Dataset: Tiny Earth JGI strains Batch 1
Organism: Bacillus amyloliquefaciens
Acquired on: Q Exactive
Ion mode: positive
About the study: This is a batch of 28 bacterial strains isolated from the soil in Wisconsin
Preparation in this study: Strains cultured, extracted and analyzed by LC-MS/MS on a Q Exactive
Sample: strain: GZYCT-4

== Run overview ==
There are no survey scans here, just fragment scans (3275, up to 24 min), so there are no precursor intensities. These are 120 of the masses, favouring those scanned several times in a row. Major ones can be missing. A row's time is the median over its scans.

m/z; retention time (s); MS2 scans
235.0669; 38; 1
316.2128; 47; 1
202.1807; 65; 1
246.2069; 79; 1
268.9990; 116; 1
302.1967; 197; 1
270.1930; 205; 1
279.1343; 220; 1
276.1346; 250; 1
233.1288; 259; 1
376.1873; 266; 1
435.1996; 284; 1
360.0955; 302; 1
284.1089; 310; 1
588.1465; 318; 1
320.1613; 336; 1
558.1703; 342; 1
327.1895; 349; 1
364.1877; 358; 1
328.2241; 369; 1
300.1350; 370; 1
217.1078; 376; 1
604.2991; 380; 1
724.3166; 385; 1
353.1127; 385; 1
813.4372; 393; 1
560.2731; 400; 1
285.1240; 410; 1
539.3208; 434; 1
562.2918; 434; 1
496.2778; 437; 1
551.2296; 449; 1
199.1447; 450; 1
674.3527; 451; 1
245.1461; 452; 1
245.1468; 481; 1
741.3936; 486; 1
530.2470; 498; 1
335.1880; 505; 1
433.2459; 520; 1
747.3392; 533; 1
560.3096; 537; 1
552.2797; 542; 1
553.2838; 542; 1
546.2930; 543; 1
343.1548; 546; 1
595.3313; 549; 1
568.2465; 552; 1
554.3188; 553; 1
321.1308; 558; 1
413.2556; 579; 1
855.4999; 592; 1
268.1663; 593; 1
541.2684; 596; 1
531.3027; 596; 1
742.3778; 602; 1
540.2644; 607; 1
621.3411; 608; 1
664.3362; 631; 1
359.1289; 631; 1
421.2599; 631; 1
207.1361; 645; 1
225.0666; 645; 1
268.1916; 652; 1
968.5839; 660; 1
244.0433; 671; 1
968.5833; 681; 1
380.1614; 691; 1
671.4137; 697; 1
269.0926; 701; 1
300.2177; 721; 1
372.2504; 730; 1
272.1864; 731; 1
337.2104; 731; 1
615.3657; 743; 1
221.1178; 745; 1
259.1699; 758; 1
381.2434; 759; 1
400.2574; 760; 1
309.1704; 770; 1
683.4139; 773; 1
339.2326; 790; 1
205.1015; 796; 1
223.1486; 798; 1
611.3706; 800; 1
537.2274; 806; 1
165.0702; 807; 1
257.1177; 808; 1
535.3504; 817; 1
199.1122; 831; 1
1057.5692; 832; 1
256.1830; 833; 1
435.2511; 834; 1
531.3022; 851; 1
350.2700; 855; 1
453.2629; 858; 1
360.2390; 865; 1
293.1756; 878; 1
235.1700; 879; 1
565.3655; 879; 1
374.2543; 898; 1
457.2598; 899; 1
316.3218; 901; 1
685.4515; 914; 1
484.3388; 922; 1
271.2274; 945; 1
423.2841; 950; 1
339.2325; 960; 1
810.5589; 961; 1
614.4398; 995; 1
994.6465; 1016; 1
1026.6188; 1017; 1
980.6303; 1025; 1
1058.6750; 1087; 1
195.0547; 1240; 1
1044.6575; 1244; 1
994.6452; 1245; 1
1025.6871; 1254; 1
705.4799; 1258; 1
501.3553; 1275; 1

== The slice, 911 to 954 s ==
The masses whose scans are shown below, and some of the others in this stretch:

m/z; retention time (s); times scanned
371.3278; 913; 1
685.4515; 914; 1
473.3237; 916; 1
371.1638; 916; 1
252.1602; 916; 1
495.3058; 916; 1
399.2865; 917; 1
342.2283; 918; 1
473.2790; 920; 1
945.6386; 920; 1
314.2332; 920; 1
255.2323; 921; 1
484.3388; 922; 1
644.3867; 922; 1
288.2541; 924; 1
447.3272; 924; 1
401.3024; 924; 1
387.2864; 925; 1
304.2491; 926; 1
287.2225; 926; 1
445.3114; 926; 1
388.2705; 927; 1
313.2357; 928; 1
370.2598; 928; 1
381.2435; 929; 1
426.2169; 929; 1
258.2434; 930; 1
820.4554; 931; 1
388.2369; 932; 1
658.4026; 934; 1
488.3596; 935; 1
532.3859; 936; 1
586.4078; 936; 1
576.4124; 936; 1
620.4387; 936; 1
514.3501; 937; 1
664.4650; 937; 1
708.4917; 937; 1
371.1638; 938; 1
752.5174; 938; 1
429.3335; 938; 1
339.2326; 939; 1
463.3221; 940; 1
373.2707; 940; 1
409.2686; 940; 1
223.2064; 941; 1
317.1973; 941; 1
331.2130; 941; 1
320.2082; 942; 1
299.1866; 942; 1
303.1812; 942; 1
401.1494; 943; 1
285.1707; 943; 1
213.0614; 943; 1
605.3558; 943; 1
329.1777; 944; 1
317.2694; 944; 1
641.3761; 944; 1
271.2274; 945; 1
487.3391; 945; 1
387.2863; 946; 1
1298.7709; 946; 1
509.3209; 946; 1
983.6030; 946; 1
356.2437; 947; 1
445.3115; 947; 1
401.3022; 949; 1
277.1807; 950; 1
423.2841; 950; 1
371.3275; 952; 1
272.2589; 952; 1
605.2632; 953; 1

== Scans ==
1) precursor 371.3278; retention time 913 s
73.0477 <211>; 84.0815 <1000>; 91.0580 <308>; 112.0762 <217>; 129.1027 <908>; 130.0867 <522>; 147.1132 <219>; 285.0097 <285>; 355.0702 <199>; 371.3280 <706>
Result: [M+H]+ of C21H42N2O3; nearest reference CCCCCCCCCCCCCCC(=O)NC(CCCCN)C(=O)O, or a close isomer. Chain isomers are possible.
Peaks: 84.0815 = C5H10N+; 112.0762 = C6H10NO+; 129.1027 = C6H13N2O+; 130.0867 = C6H12NO2+; 147.1132 = C6H15N2O2+; 371.3280 = precursor

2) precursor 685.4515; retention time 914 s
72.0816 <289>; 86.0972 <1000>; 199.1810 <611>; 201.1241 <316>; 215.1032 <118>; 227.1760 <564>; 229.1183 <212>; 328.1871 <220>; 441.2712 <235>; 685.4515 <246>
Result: Ion C33H61N6O9+, likely [M+H]+ of C33H60N6O9; structure open. Estimated probability 0.98.
Peaks: 72.0816 = C4H10N+; 86.0972 = C5H12N+; 199.1810 = C11H23N2O+; 201.1241 = C9H17N2O3+; 215.1032 = C9H15N2O4+; 227.1760 = C12H23N2O2+; 229.1183 = C10H17N2O4+; 328.1871 = C15H26N3O5+; 441.2712 = C21H37N4O6+; 685.4515 = precursor

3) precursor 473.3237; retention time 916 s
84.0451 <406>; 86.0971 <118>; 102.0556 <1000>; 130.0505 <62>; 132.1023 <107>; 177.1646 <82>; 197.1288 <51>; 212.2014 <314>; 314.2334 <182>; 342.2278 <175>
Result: Ion C24H45N2O7+, likely [M+H]+ of C24H44N2O7; structure open. Estimated probability 1.00. Class: Carboxylic acids and derivatives.
Ranked candidates for C24H44N2O7 [M+H]+: 0.06 CCCCCCCCCCC(O)CC(=O)NC(CCC(=O)O)C(=O)NC(CC(C)C)C(=O)O (in silico); 0.04 CCCCCCCCCCC(O)CC(=O)NC(CCC(=O)O)C(=O)NC(C(=O)O)C(C)CC (in silico); 0.90 none of these
Peaks: 84.0451 = C4H6NO+; 86.0971 = C5H12N+; 102.0556 = C4H8NO2+; 130.0505 = C5H8NO3+; 132.1023 = C6H14NO2+; 177.1646 = C13H21+; 197.1288 = C10H17N2O2+; 212.2014 = C13H26NO+; 314.2334 = C17H32NO4+ loss of C7H13NO3; 342.2278 = C18H32NO5+ loss of C6H13NO2

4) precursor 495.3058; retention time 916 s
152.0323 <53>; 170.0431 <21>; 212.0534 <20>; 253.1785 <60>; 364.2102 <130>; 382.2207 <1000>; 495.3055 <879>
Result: Comes out with scan 3, and the two masses fit one molecule, C24H44N2O7, as [M+H]+ there and [M+Na]+ here. That would make the ion C24H44N2NaO7+.
Peaks: 152.0323 = C5H7NNaO3+; 253.1785 = C13H26NaO3+; 364.2102 = C18H31NNaO5+ loss of C6H13NO2; 382.2207 = C18H33NNaO6+ loss of C6H11NO; 495.3055 = precursor

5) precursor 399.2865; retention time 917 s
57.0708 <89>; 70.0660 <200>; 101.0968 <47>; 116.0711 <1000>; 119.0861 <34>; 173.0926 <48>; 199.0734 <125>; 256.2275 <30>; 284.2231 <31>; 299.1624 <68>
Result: Ion formula probably C21H39N2O5+. Estimated probability 0.79.
Peaks: 57.0708 = C4H9+; 70.0660 = C4H8N+; 101.0968 = C6H13O+; 116.0711 = C5H10NO2+; 173.0926 = C7H13N2O3+

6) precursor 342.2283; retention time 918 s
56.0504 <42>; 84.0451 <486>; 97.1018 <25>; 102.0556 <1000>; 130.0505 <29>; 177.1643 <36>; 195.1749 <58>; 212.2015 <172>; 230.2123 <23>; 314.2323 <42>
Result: Composition C18H32NO5+; not identified further. Estimated probability 1.00.
Peaks: 56.0504 = C3H6N+; 84.0451 = C4H6NO+; 102.0556 = C4H8NO2+; 195.1749 = C13H23O+ loss of C5H9NO4; 212.2015 = C13H26NO+ loss of C5H6O4

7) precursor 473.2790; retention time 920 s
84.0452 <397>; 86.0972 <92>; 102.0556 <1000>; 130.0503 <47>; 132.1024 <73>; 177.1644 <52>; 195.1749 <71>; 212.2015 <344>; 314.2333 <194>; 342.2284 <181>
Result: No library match. No confident formula. Low-mass fragments fit 132.1024 C6H14NO2+, 102.0556 C4H8NO2+, 86.0972 C5H12N+, 84.0452 C4H6NO+. Commonly read as 84.0452 (glutamate or glutamine fragment), though other structures fit.

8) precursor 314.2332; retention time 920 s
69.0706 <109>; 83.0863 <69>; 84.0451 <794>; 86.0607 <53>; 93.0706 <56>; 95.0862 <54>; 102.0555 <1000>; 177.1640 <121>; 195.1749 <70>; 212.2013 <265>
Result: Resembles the [M+H]+ spectrum of 3-hydroxytridecanoyl glutamic acid (CCCCCCCCCCC(O)CC(=O)NC(CCC(=O)O)C(=O)O, m/z 360.2381); the precursor differs by -CH2O2. So [M+H]+ of C17H31NO4. Treat the relationship as a lead only.
Peaks: 69.0706 = C5H9+; 83.0863 = C6H11+; 84.0451 = C4H6NO+; 93.0706 = C7H9+; 95.0862 = C7H11+; 102.0555 = C4H8NO2+; 177.1640 = C13H21+ loss of C4H11NO4; 195.1749 = C13H23O+ loss of C4H9NO3; 212.2013 = C13H26NO+ loss of C4H6O3

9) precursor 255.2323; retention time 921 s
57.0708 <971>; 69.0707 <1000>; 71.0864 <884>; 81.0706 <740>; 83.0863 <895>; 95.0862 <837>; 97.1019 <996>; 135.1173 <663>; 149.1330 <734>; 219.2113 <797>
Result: Composition C16H31O2+; not identified further. Estimated probability 1.00. Class: Fatty Acyls.
Peaks: 57.0708 = C4H9+ loss of C12H22O2; 69.0707 = C5H9+ loss of C11H22O2; 71.0864 = C5H11+ loss of C11H20O2; 81.0706 = C6H9+ loss of C10H22O2; 83.0863 = C6H11+ loss of C10H20O2; 95.0862 = C7H11+ loss of C9H20O2; 97.1019 = C7H13+ loss of C9H18O2; 135.1173 = C10H15+; 219.2113 = C16H27+ loss of 2 H2O

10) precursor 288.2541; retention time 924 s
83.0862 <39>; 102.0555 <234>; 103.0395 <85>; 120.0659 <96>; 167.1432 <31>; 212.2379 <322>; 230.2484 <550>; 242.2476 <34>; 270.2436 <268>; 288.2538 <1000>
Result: Ion C16H34NO3+, likely [M+H]+ of C16H33NO3; structure open. Estimated probability 0.96.
Peaks: 83.0862 = C6H11+; 102.0555 = C4H8NO2+ loss of C12H26O; 103.0395 = C4H7O3+ loss of C12H27N; 120.0659 = C4H10NO3+ loss of C12H24; 212.2379 = C14H30N+ loss of C2H4O3; 230.2484 = C14H32NO+ loss of C2H2O2; 270.2436 = C16H32NO2+ loss of H2O; 288.2538 = precursor

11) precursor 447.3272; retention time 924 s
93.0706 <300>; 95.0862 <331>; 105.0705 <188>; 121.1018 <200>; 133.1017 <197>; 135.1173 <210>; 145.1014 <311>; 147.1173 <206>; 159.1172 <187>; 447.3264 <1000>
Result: Level 4: C31H43O2+.
Peaks: 93.0706 = C7H9+; 95.0862 = C7H11+; 105.0705 = C8H9+; 121.1018 = C9H13+; 133.1017 = C10H13+; 135.1173 = C10H15+; 145.1014 = C11H13+; 147.1173 = C11H15+; 159.1172 = C12H15+; 447.3264 = precursor

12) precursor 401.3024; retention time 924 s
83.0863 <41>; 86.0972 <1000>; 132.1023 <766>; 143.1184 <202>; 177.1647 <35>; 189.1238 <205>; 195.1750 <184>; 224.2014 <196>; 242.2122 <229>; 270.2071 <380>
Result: Ion C21H41N2O5+, likely [M+H]+ of C21H40N2O5; structure open. Estimated probability 0.99. Class: Carboxylic acids and derivatives.
Peaks: 83.0863 = C6H11+; 86.0972 = C5H12N+; 132.1023 = C6H14NO2+; 143.1184 = C7H15N2O+; 189.1238 = C8H17N2O3+; 195.1750 = C13H23O+; 224.2014 = C14H26NO+ loss of C7H15NO4; 242.2122 = C14H28NO2+ loss of C7H13NO3; 270.2071 = C15H28NO3+ loss of C6H13NO2

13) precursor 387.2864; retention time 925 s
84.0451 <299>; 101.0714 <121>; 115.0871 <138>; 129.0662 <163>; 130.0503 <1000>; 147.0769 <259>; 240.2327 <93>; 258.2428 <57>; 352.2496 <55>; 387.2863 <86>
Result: Ion C20H39N2O5+, likely [M+H]+ of C20H38N2O5; structure open. Estimated probability 0.98. Class: Carboxylic acids and derivatives.
Peaks: 84.0451 = C4H6NO+; 101.0714 = C4H9N2O+; 115.0871 = C5H11N2O+; 129.0662 = C5H9N2O2+; 130.0503 = C5H8NO3+; 147.0769 = C5H11N2O3+; 240.2327 = C15H30NO+ loss of C5H9NO4; 258.2428 = C15H32NO2+ loss of C5H7NO3; 352.2496 = C20H34NO4+ loss of H2O + NH3; 387.2863 = precursor

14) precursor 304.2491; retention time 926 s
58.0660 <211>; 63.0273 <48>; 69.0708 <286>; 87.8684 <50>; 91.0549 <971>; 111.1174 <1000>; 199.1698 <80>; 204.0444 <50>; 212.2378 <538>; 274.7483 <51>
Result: Composition C16H34NO4+; not identified further. Estimated probability 0.99.
Peaks: 69.0708 = C5H9+; 91.0549 = C7H7+; 111.1174 = C8H15+ loss of C8H19NO4; 199.1698 = C12H23O2+ loss of C4H11NO2; 212.2378 = C14H30N+ loss of C2H4O4

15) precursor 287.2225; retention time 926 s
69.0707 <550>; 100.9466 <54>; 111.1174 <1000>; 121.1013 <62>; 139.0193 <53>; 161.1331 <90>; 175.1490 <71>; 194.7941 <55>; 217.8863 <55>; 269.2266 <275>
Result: [M+H]+ of C16H30O4; a weak lead is 2,2,4-Trimethyl-1,3-pentadienol diisobutyrate, CC(C)C(=O)OCC(C)(C)C(OC(=O)C(C)C)C(C)C or something close to it. Estimated probability 0.60.
Ranked candidates for C16H30O4 [M+H]+: 0.47 2,2,4-Trimethyl-1,3-pentadienol diisobutyrate, CC(C)C(=O)OCC(C)(C)C(OC(=O)C(C)C)C(C)C; 0.04 CCCC(=O)OC(C(C)C)C(C)(C)COC(=O)C(C)C; 0.04 [2,2,4-trimethyl-3-(2-methylpropanoyloxy)pentyl] butanoate, CCCC(=O)OCC(C)(C)C(OC(=O)C(C)C)C(C)C; 0.45 none of these
Peaks: 69.0707 = C5H9+; 111.1174 = C8H15+ loss of C8H16O4; 121.1013 = C9H13+; 175.1490 = C13H19+

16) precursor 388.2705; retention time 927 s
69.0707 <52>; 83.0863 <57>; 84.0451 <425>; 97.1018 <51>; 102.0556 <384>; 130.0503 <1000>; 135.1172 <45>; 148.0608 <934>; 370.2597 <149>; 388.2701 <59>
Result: Ion C20H38NO6+, likely [M+H]+ of C20H37NO6; structure open. Estimated probability 0.99.
Peaks: 69.0707 = C5H9+; 83.0863 = C6H11+; 84.0451 = C4H6NO+; 97.1018 = C7H13+; 102.0556 = C4H8NO2+; 130.0503 = C5H8NO3+; 135.1172 = C10H15+; 148.0608 = C5H10NO4+; 370.2597 = C20H36NO5+ loss of H2O; 388.2701 = precursor

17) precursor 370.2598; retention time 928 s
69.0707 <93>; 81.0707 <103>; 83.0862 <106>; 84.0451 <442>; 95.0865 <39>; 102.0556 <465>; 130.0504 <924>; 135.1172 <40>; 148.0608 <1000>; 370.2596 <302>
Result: Appears at about the same time as scan 16, and together they fit one molecule, C20H37NO6, as [M+H]+ there and [M+H-H2O]+ here. That would make the ion C20H36NO5+.
Peaks: 69.0707 = C5H9+; 81.0707 = C6H9+; 83.0862 = C6H11+; 84.0451 = C4H6NO+; 102.0556 = C4H8NO2+; 130.0504 = C5H8NO3+; 148.0608 = C5H10NO4+; 370.2596 = precursor

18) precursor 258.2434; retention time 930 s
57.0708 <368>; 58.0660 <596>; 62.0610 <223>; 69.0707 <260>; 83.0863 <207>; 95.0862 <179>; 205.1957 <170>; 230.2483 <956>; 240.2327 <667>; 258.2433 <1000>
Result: Composition C15H32NO2+; not identified further. Estimated probability 0.99.
Peaks: 57.0708 = C4H9+; 58.0660 = C3H8N+; 62.0610 = C2H8NO+ loss of C13H24O; 69.0707 = C5H9+ loss of C10H23NO2; 83.0863 = C6H11+ loss of C9H21NO2; 95.0862 = C7H11+; 205.1957 = C15H25+ loss of 2 H2O + NH3; 230.2483 = C14H32NO+ loss of CO; 240.2327 = C15H30NO+ loss of H2O; 258.2433 = precursor

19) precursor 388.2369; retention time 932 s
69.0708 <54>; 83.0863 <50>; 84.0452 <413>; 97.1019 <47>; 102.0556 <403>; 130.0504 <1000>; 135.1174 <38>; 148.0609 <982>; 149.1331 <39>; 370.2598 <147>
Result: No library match. No confident formula. Low-mass fragments fit 148.0609 C5H10NO4+, 130.0504 C5H8NO3+, 102.0556 C4H8NO2+, 84.0452 C4H6NO+. Commonly read as 84.0452 (glutamate or glutamine fragment), though other structures fit.

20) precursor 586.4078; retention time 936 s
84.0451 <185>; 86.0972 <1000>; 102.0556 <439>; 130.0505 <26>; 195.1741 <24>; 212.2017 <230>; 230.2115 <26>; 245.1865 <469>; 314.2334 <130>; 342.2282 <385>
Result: Ion C30H56N3O8+, likely [M+H]+ of C30H55N3O8; structure open. Estimated probability 0.99.
Peaks: 84.0451 = C4H6NO+; 86.0972 = C5H12N+; 102.0556 = C4H8NO2+; 212.2017 = C13H26NO+; 245.1865 = C12H25N2O3+; 314.2334 = C17H32NO4+; 342.2282 = C18H32NO5+

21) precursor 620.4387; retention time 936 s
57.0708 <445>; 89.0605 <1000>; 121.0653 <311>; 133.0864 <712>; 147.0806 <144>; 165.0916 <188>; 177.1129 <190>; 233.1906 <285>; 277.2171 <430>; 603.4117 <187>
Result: Ion C32H62NO10+, likely [M+NH4]+ of C32H58O10; structure open. Estimated probability 0.98.
Ranked candidates for C32H58O10 [M+NH4]+: 0.48 Igepal CA, CC(C)(C)CC(C)(C)c1ccc(OCCOCCOCCOCCOCCOCCOCCOCCOCCO)cc1; 0.10 CCCCCCCCc1ccc(OCCOCCOCCOCCOCCOCCOCCOCCOCCO)cc1; 0.42 none of these
Peaks: 57.0708 = C4H9+; 89.0605 = C4H9O2+; 121.0653 = C8H9O+; 133.0864 = C6H13O3+; 147.0806 = C10H11O+; 165.0916 = C10H13O2+; 177.1129 = C8H17O4+; 233.1906 = C16H25O+; 277.2171 = C18H29O2+; 603.4117 = C32H59O10+ loss of NH3

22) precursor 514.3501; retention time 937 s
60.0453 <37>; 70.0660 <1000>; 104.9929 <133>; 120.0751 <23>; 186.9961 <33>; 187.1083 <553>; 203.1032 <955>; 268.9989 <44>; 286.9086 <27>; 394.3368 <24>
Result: Composition C26H48N3O7+; not identified further. Estimated probability 0.96.
Peaks: 70.0660 = C4H8N+; 187.1083 = C8H15N2O3+; 203.1032 = C8H15N2O4+

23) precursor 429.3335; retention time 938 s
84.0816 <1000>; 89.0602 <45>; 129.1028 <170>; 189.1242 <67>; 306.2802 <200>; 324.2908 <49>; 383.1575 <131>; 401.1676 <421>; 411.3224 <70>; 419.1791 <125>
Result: Ion C23H45N2O5+, likely [M+H]+ of C23H44N2O5; structure open. Estimated probability 0.94.
Peaks: 84.0816 = C5H10N+; 129.1028 = C6H13N2O+; 189.1242 = C8H17N2O3+; 306.2802 = C20H36NO+ loss of C3H9NO4; 324.2908 = C20H38NO2+ loss of C3H7NO3; 411.3224 = C23H43N2O4+ loss of H2O

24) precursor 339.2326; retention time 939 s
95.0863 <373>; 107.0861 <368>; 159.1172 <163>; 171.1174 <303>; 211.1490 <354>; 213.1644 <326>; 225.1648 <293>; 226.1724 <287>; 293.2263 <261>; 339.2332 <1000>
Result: Composition C23H31O2+; not identified further. Estimated probability 0.98.
Peaks: 95.0863 = C7H11+; 107.0861 = C8H11+; 159.1172 = C12H15+ loss of C11H16O2; 171.1174 = C13H15+ loss of C10H16O2; 211.1490 = C16H19+ loss of C7H12O2; 213.1644 = C16H21+ loss of C7H10O2; 225.1648 = C17H21+ loss of C6H10O2; 226.1724 = C17H22+•; 339.2332 = precursor

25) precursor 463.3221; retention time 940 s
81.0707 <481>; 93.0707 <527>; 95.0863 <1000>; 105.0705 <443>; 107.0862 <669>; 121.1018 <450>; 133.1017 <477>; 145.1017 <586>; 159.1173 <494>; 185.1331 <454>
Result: Ion formula probably C31H43O3+. Estimated probability 0.81.
Peaks: 81.0707 = C6H9+; 93.0707 = C7H9+; 95.0863 = C7H11+; 105.0705 = C8H9+; 107.0862 = C8H11+; 121.1018 = C9H13+; 133.1017 = C10H13+; 145.1017 = C11H13+; 159.1173 = C12H15+; 185.1331 = C14H17+

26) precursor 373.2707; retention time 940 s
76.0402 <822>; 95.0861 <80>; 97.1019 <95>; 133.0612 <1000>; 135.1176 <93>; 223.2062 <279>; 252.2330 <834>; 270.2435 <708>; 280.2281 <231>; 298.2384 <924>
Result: Ion C19H37N2O5+, likely [M+H]+ of C19H36N2O5; structure open. Estimated probability 0.97. Class: Carboxylic acids and derivatives.
Peaks: 76.0402 = C2H6NO2+; 95.0861 = C7H11+; 97.1019 = C7H13+; 133.0612 = C4H9N2O3+; 135.1176 = C10H15+; 223.2062 = C15H27O+ loss of C4H10N2O4; 252.2330 = C16H30NO+ loss of C3H7NO4; 270.2435 = C16H32NO2+ loss of C3H5NO3; 280.2281 = C17H30NO2+ loss of C2H7NO3; 298.2384 = C17H32NO3+ loss of C2H5NO2

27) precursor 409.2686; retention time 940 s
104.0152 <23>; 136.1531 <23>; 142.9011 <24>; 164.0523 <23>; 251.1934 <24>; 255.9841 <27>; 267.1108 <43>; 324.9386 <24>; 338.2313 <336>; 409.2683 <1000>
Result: Ion C20H38N2NaO5+, likely [M+Na]+ of C20H38N2O5; structure open. This ion alone may not settle the call. Estimated probability 0.86.
Peaks: 338.2313 = C17H33NNaO4+ loss of C3H5NO; 409.2683 = precursor

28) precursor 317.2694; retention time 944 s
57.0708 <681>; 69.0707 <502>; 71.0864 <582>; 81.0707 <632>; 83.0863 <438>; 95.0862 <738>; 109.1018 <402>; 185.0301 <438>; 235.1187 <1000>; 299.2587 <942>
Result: Composition C18H37O4+; not identified further. Estimated probability 1.00.
Peaks: 57.0708 = C4H9+; 69.0707 = C5H9+; 71.0864 = C5H11+; 81.0707 = C6H9+; 83.0863 = C6H11+; 95.0862 = C7H11+; 109.1018 = C8H13+; 299.2587 = C18H35O3+ loss of H2O

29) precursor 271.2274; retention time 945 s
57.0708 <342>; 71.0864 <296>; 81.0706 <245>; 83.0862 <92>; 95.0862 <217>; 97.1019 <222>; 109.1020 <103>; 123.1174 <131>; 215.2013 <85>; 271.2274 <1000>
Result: Likely the lipid MG 13:0 (C16H32O4, [M+H-H2O]+). Estimated probability 0.86.
Peaks: 57.0708 = C4H9+; 71.0864 = C5H11+; 81.0706 = C6H9+ loss of C10H22O3; 83.0862 = C6H11+ loss of C10H20O3; 95.0862 = C7H11+ loss of C9H20O3; 97.1019 = C7H13+ loss of C9H18O3; 109.1020 = C8H13+ loss of C8H18O3; 123.1174 = C9H15+ loss of C7H16O3; 215.2013 = C13H27O2+ loss of C3H4O; 271.2274 = precursor

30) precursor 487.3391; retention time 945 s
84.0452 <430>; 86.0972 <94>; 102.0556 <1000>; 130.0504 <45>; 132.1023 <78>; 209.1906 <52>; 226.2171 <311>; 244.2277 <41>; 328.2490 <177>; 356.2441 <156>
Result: Ion C25H47N2O7+, likely [M+H]+ of C25H46N2O7; structure open. Estimated probability 1.00. Class: Carboxylic acids and derivatives.
Ranked candidates for C25H46N2O7 [M+H]+: 0.13 Gageotetrin A, CCC(C)CCCCCCCC(O)CC(=O)NC(CCC(=O)O)C(=O)NC(CC(C)C)C(=O)O; 0.06 CCCCCCCCCCCC(O)CC(=O)NC(CCC(=O)O)C(=O)NC(CC(C)C)C(=O)O (in silico); 0.03 CCCCCCCCCCCC(O)CC(=O)NC(CCC(=O)O)C(=O)NC(C(=O)O)C(C)CC (in silico); 0.78 none of these
Peaks: 84.0452 = C4H6NO+; 86.0972 = C5H12N+; 102.0556 = C4H8NO2+; 130.0504 = C5H8NO3+; 132.1023 = C6H14NO2+; 209.1906 = C14H25O+; 226.2171 = C14H28NO+; 244.2277 = C14H30NO2+; 328.2490 = C18H34NO4+ loss of C7H13NO3; 356.2441 = C19H34NO5+ loss of C6H13NO2

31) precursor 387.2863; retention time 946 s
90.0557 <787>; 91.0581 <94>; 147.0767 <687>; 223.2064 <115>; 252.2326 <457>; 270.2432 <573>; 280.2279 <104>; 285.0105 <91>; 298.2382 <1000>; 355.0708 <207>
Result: Ion C20H39N2O5+, likely [M+H]+ of C20H38N2O5; structure open. Estimated probability 0.78.
Peaks: 90.0557 = C3H8NO2+; 147.0767 = C5H11N2O3+; 223.2064 = C15H27O+ loss of C5H12N2O4; 252.2326 = C16H30NO+ loss of C4H9NO4; 270.2432 = C16H32NO2+ loss of C4H7NO3; 280.2279 = C17H30NO2+ loss of C3H9NO3; 298.2382 = C17H32NO3+ loss of C3H7NO2

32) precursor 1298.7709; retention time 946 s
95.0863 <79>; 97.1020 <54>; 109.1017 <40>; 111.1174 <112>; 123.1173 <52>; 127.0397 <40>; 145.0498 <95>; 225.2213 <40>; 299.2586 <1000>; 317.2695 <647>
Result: Ion formula probably C60H116NO28+.
Peaks: 95.0863 = C7H11+; 97.1020 = C7H13+; 109.1017 = C8H13+; 111.1174 = C8H15+; 123.1173 = C9H15+; 127.0397 = C6H7O3+; 145.0498 = C6H9O4+; 299.2586 = C18H35O3+; 317.2695 = C18H37O4+

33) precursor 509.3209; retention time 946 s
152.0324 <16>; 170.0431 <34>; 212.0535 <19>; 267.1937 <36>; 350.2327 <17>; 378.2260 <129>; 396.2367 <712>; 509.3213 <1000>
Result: Appears at about the same time as scan 30, and together they fit one molecule, C25H46N2O7, as [M+H]+ there and [M+Na]+ here. The ion is then C25H46N2NaO7+.
Ranked candidates for C25H46N2O7 [M+Na]+: 0.14 Gageotetrin A, CCC(C)CCCCCCCC(O)CC(=O)NC(CCC(=O)O)C(=O)NC(CC(C)C)C(=O)O; 0.09 CCCCCCCCCCCC(O)CC(=O)NC(CCC(=O)O)C(=O)NC(C(=O)O)C(C)CC (in silico); 0.05 CCCCCCCCCCCC(O)CC(=O)NC(CCC(=O)O)C(=O)NC(CC(C)C)C(=O)O (in silico); 0.72 none of these
Peaks: 170.0431 = C5H9NNaO4+; 267.1937 = C14H28NaO3+; 378.2260 = C19H33NNaO5+ loss of C6H13NO2; 396.2367 = C19H35NNaO6+ loss of C6H11NO; 509.3213 = precursor

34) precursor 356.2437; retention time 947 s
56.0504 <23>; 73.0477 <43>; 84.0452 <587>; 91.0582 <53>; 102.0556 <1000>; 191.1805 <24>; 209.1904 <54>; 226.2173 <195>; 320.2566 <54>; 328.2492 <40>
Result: Composition C19H34NO5+; not identified further. Estimated probability 1.00.
Peaks: 84.0452 = C4H6NO+; 102.0556 = C4H8NO2+; 209.1904 = C14H25O+ loss of C5H9NO4; 226.2173 = C14H28NO+ loss of C5H6O4

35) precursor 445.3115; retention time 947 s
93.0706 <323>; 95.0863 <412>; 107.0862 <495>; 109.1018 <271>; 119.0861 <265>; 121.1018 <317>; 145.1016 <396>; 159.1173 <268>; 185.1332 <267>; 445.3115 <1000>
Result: Ion formula probably C31H41O2+. Estimated probability 0.55.
Peaks: 93.0706 = C7H9+; 95.0863 = C7H11+; 107.0862 = C8H11+; 109.1018 = C8H13+; 119.0861 = C9H11+; 121.1018 = C9H13+; 145.1016 = C11H13+; 159.1173 = C12H15+; 185.1332 = C14H17+; 445.3115 = precursor

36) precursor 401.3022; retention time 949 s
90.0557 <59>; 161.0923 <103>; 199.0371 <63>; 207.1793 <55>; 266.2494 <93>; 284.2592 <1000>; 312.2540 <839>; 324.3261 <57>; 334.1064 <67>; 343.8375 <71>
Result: Ion formula probably C21H41N2O5+. Estimated probability 0.79.
Peaks: 90.0557 = C3H8NO2+; 161.0923 = C6H13N2O3+; 266.2494 = C17H32NO+ loss of C4H9NO4; 284.2592 = C17H34NO2+ loss of C4H7NO3; 312.2540 = C18H34NO3+ loss of C3H7NO2

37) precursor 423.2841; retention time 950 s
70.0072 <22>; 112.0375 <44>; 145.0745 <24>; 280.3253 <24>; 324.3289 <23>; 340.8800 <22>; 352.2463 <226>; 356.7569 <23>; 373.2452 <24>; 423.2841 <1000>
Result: Ion formula probably C21H40N2NaO5+. Estimated probability 0.68.
Peaks: 112.0375 = C3H7NNaO2+; 145.0745 = C7H10N2Na+; 352.2463 = C18H35NNaO4+ loss of C3H5NO; 423.2841 = precursor

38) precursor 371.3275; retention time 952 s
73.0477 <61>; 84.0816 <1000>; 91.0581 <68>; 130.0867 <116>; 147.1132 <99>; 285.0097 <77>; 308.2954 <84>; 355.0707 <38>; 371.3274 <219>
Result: Composition C21H43N2O3+; not identified further. Estimated probability 1.00.
Peaks: 84.0816 = C5H10N+; 130.0867 = C6H12NO2+; 147.1132 = C6H15N2O2+; 308.2954 = C20H38NO+ loss of CH5NO2; 371.3274 = precursor

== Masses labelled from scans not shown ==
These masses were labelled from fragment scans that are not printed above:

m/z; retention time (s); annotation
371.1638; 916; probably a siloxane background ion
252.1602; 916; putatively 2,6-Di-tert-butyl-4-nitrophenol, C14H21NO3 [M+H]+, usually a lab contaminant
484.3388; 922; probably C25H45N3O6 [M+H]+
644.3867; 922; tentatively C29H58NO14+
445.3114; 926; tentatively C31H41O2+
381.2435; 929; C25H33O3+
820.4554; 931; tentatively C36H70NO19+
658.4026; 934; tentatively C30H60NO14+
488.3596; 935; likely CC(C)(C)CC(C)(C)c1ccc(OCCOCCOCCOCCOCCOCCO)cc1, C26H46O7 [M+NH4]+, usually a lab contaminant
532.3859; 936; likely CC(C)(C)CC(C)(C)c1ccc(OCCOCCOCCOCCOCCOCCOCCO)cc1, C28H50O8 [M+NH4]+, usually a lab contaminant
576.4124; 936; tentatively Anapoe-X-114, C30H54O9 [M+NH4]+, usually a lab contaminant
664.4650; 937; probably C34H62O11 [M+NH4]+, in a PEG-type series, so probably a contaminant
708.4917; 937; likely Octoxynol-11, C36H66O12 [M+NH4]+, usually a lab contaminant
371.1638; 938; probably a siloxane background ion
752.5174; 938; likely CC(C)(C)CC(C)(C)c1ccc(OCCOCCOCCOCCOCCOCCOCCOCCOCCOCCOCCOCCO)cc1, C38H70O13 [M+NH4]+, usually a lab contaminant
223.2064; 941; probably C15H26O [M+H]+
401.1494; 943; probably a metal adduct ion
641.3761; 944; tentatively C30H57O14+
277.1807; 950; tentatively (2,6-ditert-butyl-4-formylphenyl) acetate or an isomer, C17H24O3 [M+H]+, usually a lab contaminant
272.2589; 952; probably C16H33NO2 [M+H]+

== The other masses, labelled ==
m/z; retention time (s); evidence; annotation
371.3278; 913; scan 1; tentatively CCCCCCCCCCCCCCC(=O)NC(CCCCN)C(=O)O or an isomer, C21H42N2O3 [M+H]+
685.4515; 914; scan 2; probably C33H60N6O9 [M+H]+
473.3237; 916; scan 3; probably C24H44N2O7 [M+H]+
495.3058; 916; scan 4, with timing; probably [M+Na]+ of the molecule that gives 473.3237 (C24H44N2O7)
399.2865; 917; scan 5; tentatively C21H39N2O5+
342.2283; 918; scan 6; C18H32NO5+
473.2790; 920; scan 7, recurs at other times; not assigned (perhaps background, or a peak's tail)
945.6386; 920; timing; probably [2M+H]+ of the molecule that gives 473.3237 (C24H44N2O7)
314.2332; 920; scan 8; probably C17H31NO4 [M+H]+
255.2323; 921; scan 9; C16H31O2+
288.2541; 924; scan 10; probably C16H33NO3 [M+H]+
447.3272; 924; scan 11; C31H43O2+
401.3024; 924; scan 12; probably C21H40N2O5 [M+H]+
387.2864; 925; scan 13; probably C20H38N2O5 [M+H]+
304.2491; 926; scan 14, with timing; probably [M+NH4]+ of the molecule that gives 287.2225 (C16H30O4), usually a lab contaminant
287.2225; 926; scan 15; tentatively 2,2,4-Trimethyl-1,3-pentadienol diisobutyrate or an isomer, C16H30O4 [M+H]+, usually a lab contaminant
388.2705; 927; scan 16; probably C20H37NO6 [M+H]+
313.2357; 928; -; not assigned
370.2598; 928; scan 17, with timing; probably [M+H-H2O]+ of the molecule that gives 388.2705 (C20H37NO6)
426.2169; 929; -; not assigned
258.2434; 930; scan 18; C15H32NO2+
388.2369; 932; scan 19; not assigned
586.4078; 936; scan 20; probably C30H55N3O8 [M+H]+
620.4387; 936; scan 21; probably C32H58O10 [M+NH4]+, in a PEG-type series, so probably a contaminant
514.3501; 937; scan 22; C26H48N3O7+
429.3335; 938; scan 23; probably C23H44N2O5 [M+H]+
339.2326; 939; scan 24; C23H31O2+
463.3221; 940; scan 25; tentatively C31H43O3+
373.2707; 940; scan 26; probably C19H36N2O5 [M+H]+
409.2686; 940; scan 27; probably C20H38N2O5 [M+Na]+
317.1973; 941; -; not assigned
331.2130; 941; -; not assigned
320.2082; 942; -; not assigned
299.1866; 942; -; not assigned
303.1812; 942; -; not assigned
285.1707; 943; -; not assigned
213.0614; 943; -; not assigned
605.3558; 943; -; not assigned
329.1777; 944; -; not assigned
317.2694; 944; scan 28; C18H37O4+
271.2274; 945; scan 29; likely MG 13:0, C16H32O4 [M+H-H2O]+, often an added standard
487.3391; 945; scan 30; probably C25H46N2O7 [M+H]+
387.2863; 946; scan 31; probably C20H38N2O5 [M+H]+
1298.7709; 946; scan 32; tentatively C60H116NO28+
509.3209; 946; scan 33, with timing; probably [M+Na]+ of the molecule that gives 487.3391 (C25H46N2O7)
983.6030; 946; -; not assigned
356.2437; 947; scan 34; C19H34NO5+
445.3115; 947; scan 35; tentatively C31H41O2+
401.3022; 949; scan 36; tentatively C21H41N2O5+
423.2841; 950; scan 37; tentatively C21H40N2NaO5+
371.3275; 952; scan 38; C21H43N2O3+
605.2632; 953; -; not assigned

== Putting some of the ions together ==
- At 916 s, 3 masses probably come from one molecule, C24H44N2O7: 473.3237 [M+H]+, 495.3058 [M+Na]+ and 945.6386 [2M+H]+.
- At 926 s, 2 masses probably come from one molecule, tentatively 2,2,4-Trimethyl-1,3-pentadienol diisobutyrate or an isomer (C16H30O4), usually a lab contaminant: 287.2225 [M+H]+ and 304.2491 [M+NH4]+.
- At 927 s, 2 masses probably come from one molecule, C20H37NO6: 388.2705 [M+H]+ and 370.2598 [M+H-H2O]+.
- At 945 s, 2 masses probably come from one molecule, C25H46N2O7: 487.3391 [M+H]+ and 509.3209 [M+Na]+.